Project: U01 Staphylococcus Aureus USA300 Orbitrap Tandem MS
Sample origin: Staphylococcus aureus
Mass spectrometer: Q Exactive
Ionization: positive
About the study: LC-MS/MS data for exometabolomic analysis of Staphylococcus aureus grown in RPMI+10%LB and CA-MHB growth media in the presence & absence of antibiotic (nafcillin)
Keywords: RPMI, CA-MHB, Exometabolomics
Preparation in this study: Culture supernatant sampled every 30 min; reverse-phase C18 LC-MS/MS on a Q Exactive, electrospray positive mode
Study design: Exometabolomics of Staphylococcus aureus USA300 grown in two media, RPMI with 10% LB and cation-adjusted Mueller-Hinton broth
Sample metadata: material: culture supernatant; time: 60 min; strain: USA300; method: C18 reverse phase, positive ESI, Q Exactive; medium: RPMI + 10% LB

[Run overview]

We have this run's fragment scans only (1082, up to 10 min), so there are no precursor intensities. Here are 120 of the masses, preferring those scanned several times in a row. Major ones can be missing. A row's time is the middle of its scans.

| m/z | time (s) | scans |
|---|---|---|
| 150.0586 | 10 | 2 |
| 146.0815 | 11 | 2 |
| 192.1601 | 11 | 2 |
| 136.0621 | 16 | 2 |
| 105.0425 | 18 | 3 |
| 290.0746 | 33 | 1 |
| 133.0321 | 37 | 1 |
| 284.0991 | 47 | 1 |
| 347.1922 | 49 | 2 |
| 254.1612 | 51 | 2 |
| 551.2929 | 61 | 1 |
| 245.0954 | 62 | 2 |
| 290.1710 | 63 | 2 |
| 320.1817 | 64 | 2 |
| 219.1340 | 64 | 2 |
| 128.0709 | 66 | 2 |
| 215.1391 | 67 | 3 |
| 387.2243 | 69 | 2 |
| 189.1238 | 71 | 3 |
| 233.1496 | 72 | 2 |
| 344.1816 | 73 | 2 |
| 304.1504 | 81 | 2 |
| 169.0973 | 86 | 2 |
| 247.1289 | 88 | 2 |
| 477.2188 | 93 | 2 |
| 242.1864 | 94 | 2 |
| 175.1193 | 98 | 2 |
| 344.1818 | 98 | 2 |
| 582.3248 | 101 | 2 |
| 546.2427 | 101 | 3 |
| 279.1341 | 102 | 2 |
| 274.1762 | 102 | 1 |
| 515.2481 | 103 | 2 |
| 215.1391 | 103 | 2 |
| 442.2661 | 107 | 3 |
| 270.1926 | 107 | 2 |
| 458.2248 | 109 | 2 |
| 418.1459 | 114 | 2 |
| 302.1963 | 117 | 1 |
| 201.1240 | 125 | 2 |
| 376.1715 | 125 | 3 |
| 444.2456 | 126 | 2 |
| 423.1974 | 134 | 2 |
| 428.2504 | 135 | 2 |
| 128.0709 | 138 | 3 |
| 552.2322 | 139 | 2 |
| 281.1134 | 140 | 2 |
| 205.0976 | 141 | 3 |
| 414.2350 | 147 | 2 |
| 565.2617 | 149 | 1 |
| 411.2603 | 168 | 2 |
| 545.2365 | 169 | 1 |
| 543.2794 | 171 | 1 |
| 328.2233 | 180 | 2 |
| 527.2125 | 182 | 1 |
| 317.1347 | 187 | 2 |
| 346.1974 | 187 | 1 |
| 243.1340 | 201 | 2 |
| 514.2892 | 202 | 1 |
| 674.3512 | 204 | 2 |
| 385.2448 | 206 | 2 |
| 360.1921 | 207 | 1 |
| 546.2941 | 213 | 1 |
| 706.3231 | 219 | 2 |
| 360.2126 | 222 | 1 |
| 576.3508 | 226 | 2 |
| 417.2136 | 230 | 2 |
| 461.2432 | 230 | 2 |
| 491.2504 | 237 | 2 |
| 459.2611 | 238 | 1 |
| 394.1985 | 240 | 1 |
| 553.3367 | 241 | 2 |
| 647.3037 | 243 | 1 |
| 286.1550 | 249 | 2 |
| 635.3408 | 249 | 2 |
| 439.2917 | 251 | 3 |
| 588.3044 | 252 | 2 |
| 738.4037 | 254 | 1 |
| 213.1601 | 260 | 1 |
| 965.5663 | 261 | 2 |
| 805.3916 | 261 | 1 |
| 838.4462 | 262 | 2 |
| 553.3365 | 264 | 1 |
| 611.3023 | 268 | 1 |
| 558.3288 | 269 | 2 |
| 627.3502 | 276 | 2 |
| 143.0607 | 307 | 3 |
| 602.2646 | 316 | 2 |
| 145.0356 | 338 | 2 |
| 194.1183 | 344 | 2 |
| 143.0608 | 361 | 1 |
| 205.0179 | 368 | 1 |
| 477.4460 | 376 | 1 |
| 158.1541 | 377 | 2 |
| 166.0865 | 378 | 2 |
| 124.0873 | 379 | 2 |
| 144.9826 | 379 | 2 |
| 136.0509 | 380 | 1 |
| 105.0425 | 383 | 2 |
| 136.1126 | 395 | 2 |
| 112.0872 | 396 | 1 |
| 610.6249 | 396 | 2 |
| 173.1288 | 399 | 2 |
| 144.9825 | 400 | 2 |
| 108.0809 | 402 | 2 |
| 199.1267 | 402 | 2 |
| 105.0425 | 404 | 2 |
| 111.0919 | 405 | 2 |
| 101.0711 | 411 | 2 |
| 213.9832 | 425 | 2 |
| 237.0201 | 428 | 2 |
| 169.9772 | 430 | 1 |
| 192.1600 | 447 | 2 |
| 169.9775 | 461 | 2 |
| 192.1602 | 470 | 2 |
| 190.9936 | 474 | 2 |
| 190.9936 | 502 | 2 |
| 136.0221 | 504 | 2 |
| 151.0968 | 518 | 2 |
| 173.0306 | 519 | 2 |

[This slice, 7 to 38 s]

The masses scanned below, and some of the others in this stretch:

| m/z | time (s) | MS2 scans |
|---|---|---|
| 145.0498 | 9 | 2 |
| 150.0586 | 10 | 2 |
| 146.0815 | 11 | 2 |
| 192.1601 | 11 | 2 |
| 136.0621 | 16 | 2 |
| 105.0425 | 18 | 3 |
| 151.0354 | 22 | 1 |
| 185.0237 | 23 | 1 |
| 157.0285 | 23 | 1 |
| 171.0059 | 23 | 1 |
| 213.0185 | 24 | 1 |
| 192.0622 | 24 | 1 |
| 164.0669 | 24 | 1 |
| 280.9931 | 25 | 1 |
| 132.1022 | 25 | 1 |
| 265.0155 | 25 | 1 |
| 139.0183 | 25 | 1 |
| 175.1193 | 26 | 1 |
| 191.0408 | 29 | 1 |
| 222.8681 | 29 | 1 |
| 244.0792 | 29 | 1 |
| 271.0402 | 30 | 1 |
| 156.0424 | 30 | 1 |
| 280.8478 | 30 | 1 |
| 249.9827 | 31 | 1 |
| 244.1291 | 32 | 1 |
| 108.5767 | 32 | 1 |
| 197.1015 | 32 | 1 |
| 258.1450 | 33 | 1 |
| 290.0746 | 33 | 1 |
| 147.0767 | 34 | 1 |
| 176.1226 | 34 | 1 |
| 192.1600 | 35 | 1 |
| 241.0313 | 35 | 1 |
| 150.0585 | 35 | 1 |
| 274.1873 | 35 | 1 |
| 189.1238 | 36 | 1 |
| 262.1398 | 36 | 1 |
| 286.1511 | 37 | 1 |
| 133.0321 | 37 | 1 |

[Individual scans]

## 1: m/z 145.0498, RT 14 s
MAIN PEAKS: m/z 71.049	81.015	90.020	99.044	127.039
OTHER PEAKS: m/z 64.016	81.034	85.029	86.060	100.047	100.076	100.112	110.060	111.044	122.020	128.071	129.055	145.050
The ion is C6H9O4+.
Peak assignments:
- 71.049 C4H7O+
- 81.034 C5H5O+
- 85.029 C4H5O2+
- 99.044 C5H7O2+
- 127.039 C6H7O3+
- 145.050 C6H9O4+ precursor

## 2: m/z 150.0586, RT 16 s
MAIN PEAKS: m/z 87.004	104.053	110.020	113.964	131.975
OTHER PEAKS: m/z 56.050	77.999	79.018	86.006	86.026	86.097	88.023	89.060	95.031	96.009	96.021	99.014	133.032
The ion is C5H12NO2S+. Some main peaks are unassigned, so the spectrum may be mixed.

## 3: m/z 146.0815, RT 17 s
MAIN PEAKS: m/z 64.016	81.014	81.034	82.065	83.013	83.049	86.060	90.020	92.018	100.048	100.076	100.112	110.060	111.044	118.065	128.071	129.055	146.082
The ion is C6H12NO3+.
Peak assignments:
- 81.034 C5H5O+
- 82.065 C5H8N+
- 83.013 C4H3O2+
- 83.049 C5H7O+
- 86.060 C4H8NO+
- 90.020 C2H4NO3+
- 100.076 C5H10NO+
- 110.060 C6H8NO+
- 111.044 C6H7O2+
- 128.071 C6H10NO2+
- 129.055 C6H9O3+
- 146.082 C6H12NO3+ precursor

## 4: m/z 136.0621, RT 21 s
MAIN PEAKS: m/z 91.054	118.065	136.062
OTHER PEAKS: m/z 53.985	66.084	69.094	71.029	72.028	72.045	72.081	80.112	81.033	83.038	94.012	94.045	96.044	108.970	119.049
Ion formula probably C5H6N5+.

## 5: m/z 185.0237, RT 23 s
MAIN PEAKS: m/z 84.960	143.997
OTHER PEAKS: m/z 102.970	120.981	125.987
Reads as calcium adduct ion (CaC5H9N2O3+).

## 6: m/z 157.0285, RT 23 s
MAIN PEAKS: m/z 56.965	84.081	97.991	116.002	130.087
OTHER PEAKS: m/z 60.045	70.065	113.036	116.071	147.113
Fragments with one fitting formula: 60.045 C2H6NO+.

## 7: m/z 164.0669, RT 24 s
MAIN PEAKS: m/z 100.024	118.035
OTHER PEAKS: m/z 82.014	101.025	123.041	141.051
Reads as magnesium adduct ion (MgC6H10N3O+).

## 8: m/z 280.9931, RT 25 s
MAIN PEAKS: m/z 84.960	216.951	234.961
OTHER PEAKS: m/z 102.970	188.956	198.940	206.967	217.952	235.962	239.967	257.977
Likely inorganic or metal-containing ion.

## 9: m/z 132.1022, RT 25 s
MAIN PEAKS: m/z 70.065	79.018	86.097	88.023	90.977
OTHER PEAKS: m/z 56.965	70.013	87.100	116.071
C6H14NO2+; most likely C6H13NO2 as [M+H]+. No structure assigned. Some main peaks are unassigned, so the spectrum may be mixed.

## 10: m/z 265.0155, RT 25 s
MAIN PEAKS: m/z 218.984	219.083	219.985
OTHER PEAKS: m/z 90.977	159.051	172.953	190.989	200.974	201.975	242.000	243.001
Likely inorganic or metal-containing ion.

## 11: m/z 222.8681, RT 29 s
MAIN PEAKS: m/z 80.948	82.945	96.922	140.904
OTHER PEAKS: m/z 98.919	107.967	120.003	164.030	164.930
Likely inorganic or metal-containing ion.

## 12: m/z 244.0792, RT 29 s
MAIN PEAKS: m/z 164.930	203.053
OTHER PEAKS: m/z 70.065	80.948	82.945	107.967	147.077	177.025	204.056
Ion formula probably C8H15NNaO6+. The call may need more than this one scan.
Candidates for C8H15NO6 [M+Na]+, with the chance of each:
- 0.13 CN(C=O)C1C(O)OC(CO)C(O)C1O
- 0.05 N-acetylglucosamine, CC(=O)NC1C(O)OC(CO)C(O)C1O
- 0.82 none of these
Peak assignments:
- 70.065 C4H8N+
- 203.053 C6H12NaO6+

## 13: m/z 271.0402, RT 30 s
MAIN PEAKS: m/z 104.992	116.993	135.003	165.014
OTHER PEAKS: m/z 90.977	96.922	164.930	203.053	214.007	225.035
Precursor loses CH2O2 to 225.035, C6H12O6 to 90.977. Tentative formulas, best first: C8H16O6PS+ 0.18.

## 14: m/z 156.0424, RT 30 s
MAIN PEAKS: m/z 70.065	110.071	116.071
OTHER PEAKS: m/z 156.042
Ion formula probably C5H11KNO2+.
Candidates for C5H11NO2 [M+K]+, with the chance of each:
- 0.44 VALINE, CC(C)C(N)C(=O)O
- 0.56 none of these
Peak assignments:
- 70.065 C4H8N+
- 116.071 C5H10NO2+
- 156.042 C5H11KNO2+ precursor

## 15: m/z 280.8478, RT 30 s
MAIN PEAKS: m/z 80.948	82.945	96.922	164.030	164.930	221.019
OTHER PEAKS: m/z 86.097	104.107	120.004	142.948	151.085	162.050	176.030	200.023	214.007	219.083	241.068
No annotation.

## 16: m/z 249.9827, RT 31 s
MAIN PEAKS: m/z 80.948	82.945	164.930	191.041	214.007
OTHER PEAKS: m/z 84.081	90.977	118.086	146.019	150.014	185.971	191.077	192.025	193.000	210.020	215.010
Precursor loses HCl to 214.007.

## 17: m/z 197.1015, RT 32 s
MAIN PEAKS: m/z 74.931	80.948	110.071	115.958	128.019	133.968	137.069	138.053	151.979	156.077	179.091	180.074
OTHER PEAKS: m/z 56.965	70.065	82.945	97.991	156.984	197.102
C6H14N4NaO2+; most likely C6H14N4O2 as [M+Na]+. No structure assigned. Some main peaks are unassigned, so the spectrum may be mixed.

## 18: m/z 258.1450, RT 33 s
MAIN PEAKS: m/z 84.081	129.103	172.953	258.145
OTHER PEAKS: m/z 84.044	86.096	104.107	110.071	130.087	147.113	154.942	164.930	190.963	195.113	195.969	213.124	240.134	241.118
Ion formula probably C11H20N3O4+. Class: Carboxylic acids and derivatives.
Peak assignments:
- 84.044 C4H6NO+
- 84.081 C5H10N+
- 86.096 C5H12N+
- 104.107 C5H14NO+
- 110.071 C5H8N3+
- 129.103 C6H13N2O+
- 130.087 C6H12NO2+
- 147.113 C6H15N2O2+
- 195.113 C10H15N2O2+
- 213.124 C10H17N2O3+
- 240.134 C11H18N3O3+
- 241.118 C11H17N2O4+
- 258.145 C11H20N3O4+ precursor

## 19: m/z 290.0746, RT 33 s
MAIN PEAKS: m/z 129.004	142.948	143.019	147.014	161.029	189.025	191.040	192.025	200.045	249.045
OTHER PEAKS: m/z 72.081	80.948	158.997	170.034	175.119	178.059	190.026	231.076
Fragments with one fitting formula: 72.081 C4H10N+.

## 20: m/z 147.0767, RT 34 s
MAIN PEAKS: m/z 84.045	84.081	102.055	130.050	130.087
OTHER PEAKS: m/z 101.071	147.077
Neutral formula C5H10N2O3 ([M+H]+); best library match Glutamine, SMILES N=C(O)CCC(N)C(=O)O.
Peak assignments:
- 84.045 C4H6NO+
- 101.071 C4H9N2O+
- 102.055 C4H8NO2+
- 130.050 C5H8NO3+
- 147.077 C5H11N2O3+ precursor

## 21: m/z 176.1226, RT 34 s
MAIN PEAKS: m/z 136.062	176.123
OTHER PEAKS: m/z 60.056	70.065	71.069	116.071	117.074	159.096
The ion is C6H15N4O2+. What was isolated is the M+1 isotope of that ion.

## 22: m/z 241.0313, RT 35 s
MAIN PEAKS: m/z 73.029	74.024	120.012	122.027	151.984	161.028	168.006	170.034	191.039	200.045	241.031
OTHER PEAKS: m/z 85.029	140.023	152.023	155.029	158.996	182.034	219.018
[M+H]+ of C6H12N2O4S2; probably Cystine, NC(CSSCC(N)C(=O)O)C(=O)O or a near isomer.

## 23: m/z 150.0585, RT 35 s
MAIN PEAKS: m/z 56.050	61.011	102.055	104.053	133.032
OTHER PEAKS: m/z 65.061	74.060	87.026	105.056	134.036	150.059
Neutral formula C5H11NO2S ([M+H]+); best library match Methionine, SMILES O=C(O)C(N)CCSC. A positional isomer or stereoisomer could give the same spectrum.
Peak assignments:
- 56.050 C3H6N+
- 61.011 C2H5S+
- 74.060 C3H8NO+
- 87.026 C4H7S+
- 102.055 C4H8NO2+
- 104.053 C4H10NS+
- 133.032 C5H9O2S+
- 150.059 C5H12NO2S+ precursor

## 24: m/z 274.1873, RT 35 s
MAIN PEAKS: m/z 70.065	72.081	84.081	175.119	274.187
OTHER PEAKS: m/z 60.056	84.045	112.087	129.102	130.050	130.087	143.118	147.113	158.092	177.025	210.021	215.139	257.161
C11H24N5O3+; most likely C11H23N5O3 as [M+H]+. No structure assigned. Class: Carboxylic acids and derivatives.
Candidates for C11H23N5O3 [M+H]+, with the chance of each:
- 0.06 Arg-Val, CC(C)C(NC(=O)C(N)CCCNC(=N)N)C(=O)O
- 0.04 Valylarginine, CC(C)C(N)C(=O)NC(CCCNC(=N)N)C(=O)O
- 0.90 none of these
Peak assignments:
- 70.065 C4H8N+
- 72.081 C4H10N+
- 84.045 C4H6NO+
- 84.081 C5H10N+
- 112.087 C5H10N3+
- 129.102 C6H13N2O+
- 130.050 C5H8NO3+
- 130.087 C6H12NO2+
- 143.118 C7H15N2O+
- 147.113 C6H15N2O2+
- 158.092 C6H12N3O2+
- 175.119 C6H15N4O2+
- 215.139 C10H19N2O3+
- 257.161 C11H21N4O3+
- 274.187 C11H24N5O3+ precursor

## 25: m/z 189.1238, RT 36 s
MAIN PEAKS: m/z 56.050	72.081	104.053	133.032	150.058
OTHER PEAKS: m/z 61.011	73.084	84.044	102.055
C8H17N2O3+; most likely C8H16N2O3 as [M+H]+. No structure assigned. Some main peaks are unassigned, so the spectrum may be mixed.

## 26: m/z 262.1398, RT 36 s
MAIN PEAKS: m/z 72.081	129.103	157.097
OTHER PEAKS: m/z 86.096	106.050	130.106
C10H20N3O5+; most likely C10H19N3O5 as [M+H]+. No structure assigned.
Peak assignments:
- 72.081 C4H10N+
- 86.096 C5H12N+
- 106.050 C3H8NO3+
- 129.103 C6H13N2O+
- 157.097 C7H13N2O2+

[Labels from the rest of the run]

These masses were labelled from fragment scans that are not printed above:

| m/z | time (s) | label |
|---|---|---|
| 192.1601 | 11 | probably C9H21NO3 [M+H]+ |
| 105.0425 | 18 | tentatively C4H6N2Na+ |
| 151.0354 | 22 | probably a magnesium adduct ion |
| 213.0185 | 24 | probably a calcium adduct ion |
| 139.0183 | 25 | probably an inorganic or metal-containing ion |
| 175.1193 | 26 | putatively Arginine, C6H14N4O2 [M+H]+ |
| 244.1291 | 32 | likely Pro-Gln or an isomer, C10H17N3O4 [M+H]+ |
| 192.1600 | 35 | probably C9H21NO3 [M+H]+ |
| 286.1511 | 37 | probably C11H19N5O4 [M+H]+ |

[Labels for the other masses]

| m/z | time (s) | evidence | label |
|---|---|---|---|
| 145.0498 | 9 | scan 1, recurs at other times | C6H9O4+ (perhaps background, or a peak's tail) |
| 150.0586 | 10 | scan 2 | probably C5H12NO2S+ (the spectrum may be mixed) |
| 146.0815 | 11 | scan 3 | C6H12NO3+ |
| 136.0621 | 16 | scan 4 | tentatively C5H6N5+ |
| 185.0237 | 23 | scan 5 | probably a calcium adduct ion |
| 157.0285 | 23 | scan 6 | no label |
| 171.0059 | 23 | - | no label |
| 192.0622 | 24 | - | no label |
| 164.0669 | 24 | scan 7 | probably a magnesium adduct ion |
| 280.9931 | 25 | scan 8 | probably an inorganic or metal-containing ion |
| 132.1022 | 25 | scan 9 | probably C6H13NO2 [M+H]+ (the spectrum may be mixed) |
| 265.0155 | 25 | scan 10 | probably an inorganic or metal-containing ion |
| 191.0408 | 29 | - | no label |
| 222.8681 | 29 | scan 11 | probably an inorganic or metal-containing ion |
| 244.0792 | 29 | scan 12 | tentatively C8H15NNaO6+ |
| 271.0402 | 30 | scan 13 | no label |
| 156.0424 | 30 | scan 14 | tentatively C5H11KNO2+ |
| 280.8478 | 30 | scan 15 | no label |
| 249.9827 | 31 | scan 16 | no label |
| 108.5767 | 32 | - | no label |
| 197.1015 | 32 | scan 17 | probably C6H14N4O2 [M+Na]+ (the spectrum may be mixed) |
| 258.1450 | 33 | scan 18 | tentatively C11H20N3O4+ |
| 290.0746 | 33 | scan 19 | no label |
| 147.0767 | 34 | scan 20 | putatively Glutamine, C5H10N2O3 [M+H]+ |
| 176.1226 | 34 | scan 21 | perhaps an isotope peak of C6H15N4O2+ |
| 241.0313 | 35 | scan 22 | likely Cystine or an isomer, C6H12N2O4S2 [M+H]+ |
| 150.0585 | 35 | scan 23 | putatively Methionine, C5H11NO2S [M+H]+ |
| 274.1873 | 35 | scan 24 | probably C11H23N5O3 [M+H]+ |
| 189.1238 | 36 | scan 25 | probably C8H16N2O3 [M+H]+ (the spectrum may be mixed) |
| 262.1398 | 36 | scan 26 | probably C10H19N3O5 [M+H]+ |
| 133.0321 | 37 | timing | probably [M+H-NH3]+ of the molecule that gives 150.0585 (putatively Methionine) |

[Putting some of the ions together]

- At 35 s, 2 masses probably come from one molecule, putatively Methionine (C5H11NO2S): 150.0585 [M+H]+ and 133.0321 [M+H-NH3]+.